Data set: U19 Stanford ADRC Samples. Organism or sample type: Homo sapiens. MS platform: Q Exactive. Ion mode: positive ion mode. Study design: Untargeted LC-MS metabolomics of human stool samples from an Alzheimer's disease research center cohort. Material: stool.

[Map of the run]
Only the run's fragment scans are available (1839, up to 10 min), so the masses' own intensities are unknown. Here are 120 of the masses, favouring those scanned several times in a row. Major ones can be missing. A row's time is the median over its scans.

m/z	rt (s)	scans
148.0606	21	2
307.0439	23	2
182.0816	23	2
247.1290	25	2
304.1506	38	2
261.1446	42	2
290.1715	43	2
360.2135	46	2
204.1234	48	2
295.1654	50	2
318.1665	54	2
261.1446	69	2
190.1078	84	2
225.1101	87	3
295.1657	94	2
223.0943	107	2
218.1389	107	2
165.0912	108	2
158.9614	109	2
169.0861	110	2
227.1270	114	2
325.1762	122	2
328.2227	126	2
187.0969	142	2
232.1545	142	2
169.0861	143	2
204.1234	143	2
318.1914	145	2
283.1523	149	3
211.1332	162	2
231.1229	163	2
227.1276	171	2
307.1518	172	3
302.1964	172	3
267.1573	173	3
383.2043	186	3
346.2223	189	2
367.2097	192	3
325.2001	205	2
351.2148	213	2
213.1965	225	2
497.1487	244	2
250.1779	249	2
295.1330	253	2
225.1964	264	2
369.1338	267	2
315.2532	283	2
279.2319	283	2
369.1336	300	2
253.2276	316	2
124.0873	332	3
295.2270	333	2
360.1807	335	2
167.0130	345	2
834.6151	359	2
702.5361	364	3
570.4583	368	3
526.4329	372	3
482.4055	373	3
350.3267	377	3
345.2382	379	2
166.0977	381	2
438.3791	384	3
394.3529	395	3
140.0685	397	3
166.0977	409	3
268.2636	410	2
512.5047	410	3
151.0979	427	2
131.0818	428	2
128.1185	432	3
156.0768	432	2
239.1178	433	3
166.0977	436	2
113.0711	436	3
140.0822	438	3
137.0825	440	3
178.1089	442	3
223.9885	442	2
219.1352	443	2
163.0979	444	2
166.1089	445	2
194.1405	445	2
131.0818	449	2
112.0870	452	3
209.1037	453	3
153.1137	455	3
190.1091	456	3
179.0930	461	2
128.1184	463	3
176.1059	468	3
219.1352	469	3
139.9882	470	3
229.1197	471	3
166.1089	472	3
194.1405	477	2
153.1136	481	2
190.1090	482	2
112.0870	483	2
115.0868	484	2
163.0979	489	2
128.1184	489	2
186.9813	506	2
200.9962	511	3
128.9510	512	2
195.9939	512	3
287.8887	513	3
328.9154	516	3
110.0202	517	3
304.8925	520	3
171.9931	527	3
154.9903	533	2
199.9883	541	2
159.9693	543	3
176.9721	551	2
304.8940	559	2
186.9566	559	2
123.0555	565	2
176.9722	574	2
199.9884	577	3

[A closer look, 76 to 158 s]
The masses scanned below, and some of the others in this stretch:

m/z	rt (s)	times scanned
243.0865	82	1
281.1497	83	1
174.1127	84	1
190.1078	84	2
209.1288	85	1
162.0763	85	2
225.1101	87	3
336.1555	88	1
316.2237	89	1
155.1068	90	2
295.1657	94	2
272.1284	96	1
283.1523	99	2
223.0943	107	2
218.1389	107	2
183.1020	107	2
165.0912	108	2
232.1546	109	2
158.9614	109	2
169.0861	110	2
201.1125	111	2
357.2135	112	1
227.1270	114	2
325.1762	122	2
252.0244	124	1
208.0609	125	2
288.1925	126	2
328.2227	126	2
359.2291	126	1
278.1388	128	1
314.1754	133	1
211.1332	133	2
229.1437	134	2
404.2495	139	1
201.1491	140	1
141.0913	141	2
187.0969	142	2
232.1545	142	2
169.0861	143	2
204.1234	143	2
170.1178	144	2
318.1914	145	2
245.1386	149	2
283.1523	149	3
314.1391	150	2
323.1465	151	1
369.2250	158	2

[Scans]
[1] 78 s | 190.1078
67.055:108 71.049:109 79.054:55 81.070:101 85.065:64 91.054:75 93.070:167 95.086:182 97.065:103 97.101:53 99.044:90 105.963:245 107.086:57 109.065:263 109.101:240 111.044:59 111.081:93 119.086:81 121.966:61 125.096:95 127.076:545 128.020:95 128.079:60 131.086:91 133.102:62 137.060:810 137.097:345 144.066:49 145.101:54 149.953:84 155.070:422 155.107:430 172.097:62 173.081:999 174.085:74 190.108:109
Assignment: The ion is C8H16NO4+. Estimated probability 1.00.
Peaks: 67.055 = C5H7+; 71.049 = C4H7O+; 79.054 = C6H7+; 81.070 = C6H9+; 85.065 = C5H9O+; 91.054 = C7H7+; 93.070 = C7H9+; 95.086 = C7H11+ (CH5NO4 lost); 97.065 = C6H9O+ (C2H7NO3 lost); 97.101 = C7H13+ (CH3NO4 lost); 99.044 = C5H7O2+ (C3H9NO2 lost); 109.065 = C7H9O+; 111.044 = C6H7O2+; 111.081 = C7H11O+ (CH5NO3 lost); 127.076 = C7H11O2+ (CH5NO2 lost); 137.060 = C8H9O2+ (2 H2O + NH3 lost); 155.070 = C8H11O3+ (H2O + NH3 lost); 172.097 = C8H14NO3+ (H2O lost); 173.081 = C8H13O4+ (NH3 lost); 190.108 = precursor

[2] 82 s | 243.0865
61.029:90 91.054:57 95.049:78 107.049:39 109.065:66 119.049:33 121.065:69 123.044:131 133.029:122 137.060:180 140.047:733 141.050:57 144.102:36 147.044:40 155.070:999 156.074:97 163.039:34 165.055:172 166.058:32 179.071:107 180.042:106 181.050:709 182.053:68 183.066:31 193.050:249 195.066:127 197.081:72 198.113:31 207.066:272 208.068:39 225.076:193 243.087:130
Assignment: Ion C11H15O6+, likely [M+H]+ of C11H14O6; structure open. Estimated probability 0.98. Class: Organooxygen compounds.
Peaks: 61.029 = C2H5O2+; 91.054 = C7H7+; 95.049 = C6H7O+; 109.065 = C7H9O+; 121.065 = C8H9O+; 123.044 = C7H7O2+; 133.029 = C8H5O2+; 137.060 = C8H9O2+; 140.047 = C7H8O3+•; 147.044 = C9H7O2+; 155.070 = C8H11O3+ (C3H4O3 lost); 165.055 = C9H9O3+ (C2H6O3 lost); 179.071 = C10H11O3+ (CH2O2 + H2O lost); 180.042 = C9H8O4+•; 181.050 = C9H9O4+ (C2H6O2 lost); 193.050 = C10H9O4+; 195.066 = C10H11O4+ (CH4O2 lost); 197.081 = C10H13O4+ (CH2O2 lost); 207.066 = C11H11O4+ (2 H2O lost); 225.076 = C11H13O5+ (H2O lost); 243.087 = precursor
Candidates for C11H14O6 [M+H]+, with the chance of each: 0.48 2,3-dihydroxy-1-(4-hydroxy-3,5-dimethoxyphenyl)propan-1-one, COc1cc(C(=O)C(O)CO)cc(OC)c1O; 0.04 methyl 2-hydroxy-2-(4-hydroxy-3,5-dimethoxyphenyl)acetate, COC(=O)C(O)c1cc(OC)c(O)c(OC)c1; 0.48 not listed

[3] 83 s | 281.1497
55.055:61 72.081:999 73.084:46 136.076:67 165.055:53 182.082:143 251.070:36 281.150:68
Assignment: Putatively Val-Tyr (C14H20N2O4, [M+H]+): CC(C)C(N)C(=O)NC(Cc1ccc(O)cc1)C(=O)O. (Organic acids and derivatives / Carboxylic acids and derivatives).
Peaks: 55.055 = C4H7+; 72.081 = C4H10N+ valine immonium; 136.076 = C8H10NO+ tyrosine immonium; 165.055 = C9H9O3+; 182.082 = C9H12NO3+ (C5H9NO lost); 281.150 = precursor

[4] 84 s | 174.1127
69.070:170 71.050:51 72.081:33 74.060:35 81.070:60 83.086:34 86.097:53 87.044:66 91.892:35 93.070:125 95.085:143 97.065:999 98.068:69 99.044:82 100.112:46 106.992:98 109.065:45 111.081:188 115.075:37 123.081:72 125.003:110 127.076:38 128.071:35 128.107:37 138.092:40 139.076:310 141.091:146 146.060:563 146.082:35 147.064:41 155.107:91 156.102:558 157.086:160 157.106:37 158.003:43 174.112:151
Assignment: The ion is C8H16NO3+. Estimated probability 1.00.
Peaks: 69.070 = C5H9+; 71.050 = C4H7O+; 81.070 = C6H9+ (C2H7NO3 lost); 87.044 = C4H7O2+ (C4H9NO lost); 93.070 = C7H9+; 95.085 = C7H11+ (CH5NO3 lost); 97.065 = C6H9O+ (C2H7NO2 lost); 99.044 = C5H7O2+ (C3H9NO lost); 109.065 = C7H9O+; 111.081 = C7H11O+ (CH5NO2 lost); 139.076 = C8H11O2+ (H2O + NH3 lost); 156.102 = C8H14NO2+ (H2O lost); 157.086 = C8H13O3+ (NH3 lost); 174.112 = precursor

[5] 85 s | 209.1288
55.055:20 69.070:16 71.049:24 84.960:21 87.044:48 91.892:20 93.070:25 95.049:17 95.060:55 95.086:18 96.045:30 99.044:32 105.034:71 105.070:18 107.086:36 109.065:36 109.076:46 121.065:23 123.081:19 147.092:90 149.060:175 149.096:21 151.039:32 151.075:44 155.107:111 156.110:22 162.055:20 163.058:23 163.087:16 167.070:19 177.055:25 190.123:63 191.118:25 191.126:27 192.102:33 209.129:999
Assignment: The ion is C11H17N2O2+. Estimated probability 0.90.
Peaks: 55.055 = C4H7+; 69.070 = C5H9+; 71.049 = C4H7O+; 87.044 = C4H7O2+; 93.070 = C7H9+; 95.049 = C6H7O+; 95.060 = C5H7N2+; 95.086 = C7H11+; 96.045 = C5H6NO+; 99.044 = C5H7O2+; 105.034 = C7H5O+; 105.070 = C8H9+; 107.086 = C8H11+; 109.065 = C7H9O+; 109.076 = C6H9N2+; 121.065 = C8H9O+ (C3H8N2O lost); 123.081 = C8H11O+ (C3H6N2O lost); 147.092 = C9H11N2+ (C2H6O2 lost); 149.060 = C9H9O2+ (C2H8N2 lost); 151.075 = C9H11O2+ (C2H6N2 lost); 155.107 = C9H15O2+ (C2H2N2 lost); 163.087 = C9H11N2O+ (C2H6O lost); 191.118 = C11H15N2O+ (H2O lost); 192.102 = C11H14NO2+ (NH3 lost); 209.129 = precursor

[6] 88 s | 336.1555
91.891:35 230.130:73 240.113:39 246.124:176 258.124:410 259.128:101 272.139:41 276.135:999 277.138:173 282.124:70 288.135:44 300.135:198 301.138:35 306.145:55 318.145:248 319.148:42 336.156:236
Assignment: Ion C16H22N3O5+, likely [M+H]+ of C16H21N3O5; structure open. Estimated probability 0.95.
Peaks: 230.130 = C13H16N3O+; 246.124 = C13H16N3O2+ (C3H6O3 lost); 258.124 = C14H16N3O2+ (C2H6O3 lost); 272.139 = C15H18N3O2+ (CH2O2 + H2O lost); 276.135 = C14H18N3O3+ (C2H4O2 lost); 282.124 = C16H16N3O2+ (3 H2O lost); 288.135 = C15H18N3O3+ (CH4O2 lost); 300.135 = C16H18N3O3+ (2 H2O lost); 306.145 = C15H20N3O4+ (CH2O lost); 318.145 = C16H20N3O4+ (H2O lost); 336.156 = precursor

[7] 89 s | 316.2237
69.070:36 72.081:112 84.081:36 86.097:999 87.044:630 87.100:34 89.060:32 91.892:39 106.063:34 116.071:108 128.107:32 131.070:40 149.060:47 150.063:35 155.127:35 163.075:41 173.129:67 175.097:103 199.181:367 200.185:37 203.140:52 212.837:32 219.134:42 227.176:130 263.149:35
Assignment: Ion C15H30N3O4+, likely [M+H]+ of C15H29N3O4; structure open. Estimated probability 0.97.
Peaks: 72.081 = C4H10N+; 86.097 = C5H12N+; 87.044 = C4H7O2+; 116.071 = C5H10NO2+; 149.060 = C9H9O2+; 163.075 = C10H11O2+; 173.129 = C8H17N2O2+; 175.097 = C8H15O4+; 199.181 = C11H23N2O+; 203.140 = C9H19N2O3+; 219.134 = C9H19N2O4+ (C6H11N lost); 227.176 = C12H23N2O2+ (C3H7NO2 lost)
Candidates for C15H29N3O4 [M+H]+, with the chance of each: 0.05 Ile-Ala-Ile, CCC(C)C(N)C(=O)NC(C)C(=O)NC(C(=O)O)C(C)CC; 0.04 Ile-Ile-Ala, CCC(C)C(N)C(=O)NC(C(=O)NC(C)C(=O)O)C(C)CC; 0.04 Leu-Ala-Ile, CCC(C)C(NC(=O)C(C)NC(=O)C(N)CC(C)C)C(=O)O; 0.04 Ile-Leu-Ala, CCC(C)C(N)C(=O)NC(CC(C)C)C(=O)NC(C)C(=O)O; 0.83 not listed

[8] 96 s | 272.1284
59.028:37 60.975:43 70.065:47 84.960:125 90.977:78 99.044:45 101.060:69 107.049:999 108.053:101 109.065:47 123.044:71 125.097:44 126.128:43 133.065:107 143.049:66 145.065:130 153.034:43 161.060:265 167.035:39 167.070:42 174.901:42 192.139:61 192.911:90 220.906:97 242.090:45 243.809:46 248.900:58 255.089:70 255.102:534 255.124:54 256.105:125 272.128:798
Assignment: Tentative: Higenamine (C16H17NO3, [M+H]+), Oc1ccc(CC2NCCc3cc(O)c(O)cc32)cc1, or a close isomer. Compound class: Organoheterocyclic compounds / Isoquinolines and derivatives.
Peaks: 107.049 = C7H7O+; 123.044 = C7H7O2+; 133.065 = C9H9O+; 143.049 = C10H7O+; 145.065 = C10H9O+; 161.060 = C10H9O2+; 255.102 = C16H15O3+ (NH3 lost); 272.128 = precursor

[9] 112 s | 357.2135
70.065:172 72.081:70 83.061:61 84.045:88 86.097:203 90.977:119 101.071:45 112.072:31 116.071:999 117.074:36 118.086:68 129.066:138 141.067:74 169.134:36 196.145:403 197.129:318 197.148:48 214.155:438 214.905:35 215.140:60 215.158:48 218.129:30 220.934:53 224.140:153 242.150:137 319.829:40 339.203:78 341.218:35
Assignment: Ion C16H29N4O5+, likely [M+H]+ of C16H28N4O5; structure open. Estimated probability 0.97. Class: Carboxylic acids and derivatives.
Peaks: 70.065 = C4H8N+; 72.081 = C4H10N+; 83.061 = C4H7N2+; 84.045 = C4H6NO+; 86.097 = C5H12N+; 101.071 = C4H9N2O+; 116.071 = C5H10NO2+; 118.086 = C5H12NO2+; 129.066 = C5H9N2O2+; 141.067 = C6H9N2O2+; 196.145 = C10H18N3O+; 197.129 = C10H17N2O2+; 214.155 = C10H20N3O2+; 215.140 = C10H19N2O3+; 224.140 = C11H18N3O2+; 242.150 = C11H20N3O3+; 339.203 = C16H27N4O4+ (H2O lost)
Candidates for C16H28N4O5 [M+H]+, with the chance of each: 0.46 Gln-Leu-Pro, CC(C)CC(NC(=O)C(N)CCC(N)=O)C(=O)N1CCCC1C(=O)O; 0.12 Gln-Ile-Pro, CCC(C)C(NC(=O)C(N)CCC(N)=O)C(=O)N1CCCC1C(=O)O; 0.42 not listed

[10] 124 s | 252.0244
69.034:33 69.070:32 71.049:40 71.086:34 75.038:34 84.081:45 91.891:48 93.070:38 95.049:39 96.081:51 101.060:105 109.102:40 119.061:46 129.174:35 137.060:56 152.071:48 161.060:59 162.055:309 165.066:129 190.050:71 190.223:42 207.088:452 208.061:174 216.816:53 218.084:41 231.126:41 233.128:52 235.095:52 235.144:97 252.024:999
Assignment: No formula scored well. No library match.

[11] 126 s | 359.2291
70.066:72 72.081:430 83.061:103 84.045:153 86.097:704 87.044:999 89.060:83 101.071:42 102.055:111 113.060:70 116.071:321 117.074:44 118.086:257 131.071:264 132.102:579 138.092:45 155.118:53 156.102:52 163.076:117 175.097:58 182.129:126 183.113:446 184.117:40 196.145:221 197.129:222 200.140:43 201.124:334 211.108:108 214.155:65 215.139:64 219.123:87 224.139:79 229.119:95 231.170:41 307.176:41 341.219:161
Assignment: Ion C16H31N4O5+, likely [M+H]+ of C16H30N4O5; structure open. Estimated probability 1.00.
Peaks: 70.066 = C4H8N+; 72.081 = C4H10N+; 83.061 = C4H7N2+; 84.045 = C4H6NO+; 86.097 = C5H12N+; 87.044 = C4H7O2+; 89.060 = C4H9O2+; 101.071 = C4H9N2O+; 102.055 = C4H8NO2+; 113.060 = C6H9O2+; 116.071 = C5H10NO2+; 118.086 = C5H12NO2+; 131.071 = C6H11O3+; 132.102 = C6H14NO2+; 138.092 = C8H12NO+; 155.118 = C8H15N2O+; 156.102 = C8H14NO2+; 163.076 = C10H11O2+; 175.097 = C8H15O4+; 182.129 = C9H16N3O+; 183.113 = C9H15N2O2+; 196.145 = C10H18N3O+; 197.129 = C10H17N2O2+; 200.140 = C9H18N3O2+; 201.124 = C9H17N2O3+; 211.108 = C10H15N2O3+; 214.155 = C10H20N3O2+; 215.139 = C10H19N2O3+; 219.123 = C10H19O5+; 224.139 = C11H18N3O2+; 229.119 = C10H17N2O4+; 231.170 = C11H23N2O3+; 341.219 = C16H29N4O4+ (H2O lost)

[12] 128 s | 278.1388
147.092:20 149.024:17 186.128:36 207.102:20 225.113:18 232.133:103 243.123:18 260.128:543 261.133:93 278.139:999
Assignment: Ion C15H20NO4+, likely [M+H]+ of C15H19NO4; structure open. Estimated probability 0.92.
Peaks: 186.128 = C13H16N+ (C2H4O4 lost); 232.133 = C14H18NO2+ (CH2O2 lost); 260.128 = C15H18NO3+ (H2O lost); 278.139 = precursor

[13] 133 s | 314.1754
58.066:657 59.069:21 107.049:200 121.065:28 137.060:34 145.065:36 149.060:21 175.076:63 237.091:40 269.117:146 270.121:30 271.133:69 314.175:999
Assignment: [M]+, C19H24NO3, COc1cc2c(cc1O)CC[N+](C)(C)C2Cc1ccc(O)cc1, Lotusine [level 2] Could also be Magnocurarine (COc1cc2c(cc1O)C(Cc1ccc(O)cc1)[N+](C)(C)CC2). Compound class: Organoheterocyclic compounds / Isoquinolines and derivatives.
Peaks: 58.066 = C3H8N+; 107.049 = C7H7O+; 121.065 = C8H9O+; 137.060 = C8H9O2+; 145.065 = C10H9O+; 175.076 = C11H11O2+; 237.091 = C16H13O2+; 269.117 = C17H17O3+ (C2H7N lost); 271.133 = C17H19O3+ (C2H5N lost); 314.175 = precursor

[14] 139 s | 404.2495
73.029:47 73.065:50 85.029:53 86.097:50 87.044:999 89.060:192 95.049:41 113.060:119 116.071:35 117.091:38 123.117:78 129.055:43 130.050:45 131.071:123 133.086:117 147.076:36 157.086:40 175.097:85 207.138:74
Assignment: By mass alone: 133.086 C6H13O3+, 131.071 C6H11O3+, 123.117 C9H15+, 113.060 C6H9O2+, 89.060 C4H9O2+, 87.044 C4H7O2+, 86.097 C5H12N+, 85.029 C4H5O2+, 73.065 C4H9O+. No formula scored well. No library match.

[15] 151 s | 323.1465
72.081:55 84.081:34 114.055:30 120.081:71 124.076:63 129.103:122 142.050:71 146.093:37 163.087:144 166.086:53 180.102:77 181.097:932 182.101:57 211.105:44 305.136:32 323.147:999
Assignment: C13H19N6O4+ fits the precursor's mass; [M+H]+ of C13H18N6O4. Structure not assigned.
Peaks: 72.081 = C4H10N+; 120.081 = C8H10N+; 124.076 = C7H10NO+; 129.103 = C6H13N2O+; 142.050 = C6H8NO3+; 163.087 = C9H11N2O+; 166.086 = C9H12NO2+; 180.102 = C10H14NO2+; 181.097 = C9H13N2O2+; 323.147 = precursor

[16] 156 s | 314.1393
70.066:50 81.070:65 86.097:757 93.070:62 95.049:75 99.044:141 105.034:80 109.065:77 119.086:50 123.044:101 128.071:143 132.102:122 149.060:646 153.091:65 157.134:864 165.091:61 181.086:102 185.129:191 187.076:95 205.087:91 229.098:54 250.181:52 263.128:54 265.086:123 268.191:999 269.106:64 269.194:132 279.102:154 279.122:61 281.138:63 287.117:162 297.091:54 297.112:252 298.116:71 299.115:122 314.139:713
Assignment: Tentative composition C18H20NO4+. Estimated probability 0.68.
Peaks: 70.066 = C4H8N+; 81.070 = C6H9+; 86.097 = C5H12N+; 93.070 = C7H9+; 95.049 = C6H7O+; 99.044 = C5H7O2+; 105.034 = C7H5O+; 109.065 = C7H9O+; 119.086 = C9H11+; 123.044 = C7H7O2+; 128.071 = C6H10NO2+; 132.102 = C6H14NO2+; 149.060 = C9H9O2+; 153.091 = C9H13O2+; 165.091 = C10H13O2+; 181.086 = C10H13O3+; 187.076 = C12H11O2+; 205.087 = C12H13O3+; 265.086 = C17H13O3+; 279.102 = C18H15O3+ (H2O + NH3 lost); 297.112 = C18H17O4+ (NH3 lost); 299.115 = C17H17NO4+•; 314.139 = precursor

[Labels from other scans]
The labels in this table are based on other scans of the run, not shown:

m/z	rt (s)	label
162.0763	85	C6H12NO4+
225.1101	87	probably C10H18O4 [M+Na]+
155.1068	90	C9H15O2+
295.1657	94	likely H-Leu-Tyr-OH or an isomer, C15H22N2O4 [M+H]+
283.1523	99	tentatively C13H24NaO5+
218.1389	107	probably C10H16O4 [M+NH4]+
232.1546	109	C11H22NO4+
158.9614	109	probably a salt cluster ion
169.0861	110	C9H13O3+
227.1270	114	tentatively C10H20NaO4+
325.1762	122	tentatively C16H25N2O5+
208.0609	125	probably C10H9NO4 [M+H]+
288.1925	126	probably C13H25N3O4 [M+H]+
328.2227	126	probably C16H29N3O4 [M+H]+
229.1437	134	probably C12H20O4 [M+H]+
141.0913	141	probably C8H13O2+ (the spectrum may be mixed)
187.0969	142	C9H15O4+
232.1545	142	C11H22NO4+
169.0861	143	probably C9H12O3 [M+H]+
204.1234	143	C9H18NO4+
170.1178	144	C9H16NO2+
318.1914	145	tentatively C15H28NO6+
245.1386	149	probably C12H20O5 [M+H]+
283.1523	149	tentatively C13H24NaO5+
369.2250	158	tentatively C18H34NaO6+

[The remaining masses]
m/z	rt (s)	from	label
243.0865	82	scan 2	probably C11H14O6 [M+H]+
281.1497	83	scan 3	putatively Val-Tyr, C14H20N2O4 [M+H]+
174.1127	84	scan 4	C8H16NO3+
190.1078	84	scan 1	C8H16NO4+
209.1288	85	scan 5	C11H17N2O2+
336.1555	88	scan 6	probably C16H21N3O5 [M+H]+
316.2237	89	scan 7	probably C15H29N3O4 [M+H]+
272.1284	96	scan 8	tentatively Higenamine or an isomer, C16H17NO3 [M+H]+
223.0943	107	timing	probably [M+Na]+ of the molecule that gives 218.1389 (C10H16O4)
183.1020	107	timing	probably [M+H-H2O]+ of the molecule that gives 218.1389 (C10H16O4)
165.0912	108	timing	probably [M+H-2H2O]+ of the molecule that gives 218.1389 (C10H16O4)
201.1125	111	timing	probably [M+H]+ of the molecule that gives 218.1389 (C10H16O4)
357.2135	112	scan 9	probably C16H28N4O5 [M+H]+
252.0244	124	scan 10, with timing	probably [M+2Na-H]+ of the molecule that gives 208.0609 (C10H9NO4)
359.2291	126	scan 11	probably C16H30N4O5 [M+H]+
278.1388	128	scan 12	probably C15H19NO4 [M+H]+
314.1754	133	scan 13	putatively Lotusine or an isomer, C19H24NO3 [M]+
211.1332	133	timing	probably [M+H-H2O]+ of the molecule that gives 229.1437 (C12H20O4)
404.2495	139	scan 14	unknown
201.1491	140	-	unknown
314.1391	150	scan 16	tentatively C18H20NO4+
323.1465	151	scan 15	probably C13H18N6O4 [M+H]+

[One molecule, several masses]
- At 107 s, 5 masses probably come from one molecule, C10H16O4: 218.1389 [M+NH4]+, 201.1125 [M+H]+, 223.0943 [M+Na]+, 183.1020 [M+H-H2O]+ and 165.0912 [M+H-2H2O]+.
- At 125 s, 2 masses probably come from one molecule, C10H9NO4: 208.0609 [M+H]+ and 252.0244 [M+2Na-H]+.
- At 134 s, 2 masses probably come from one molecule, C12H20O4: 229.1437 [M+H]+ and 211.1332 [M+H-H2O]+.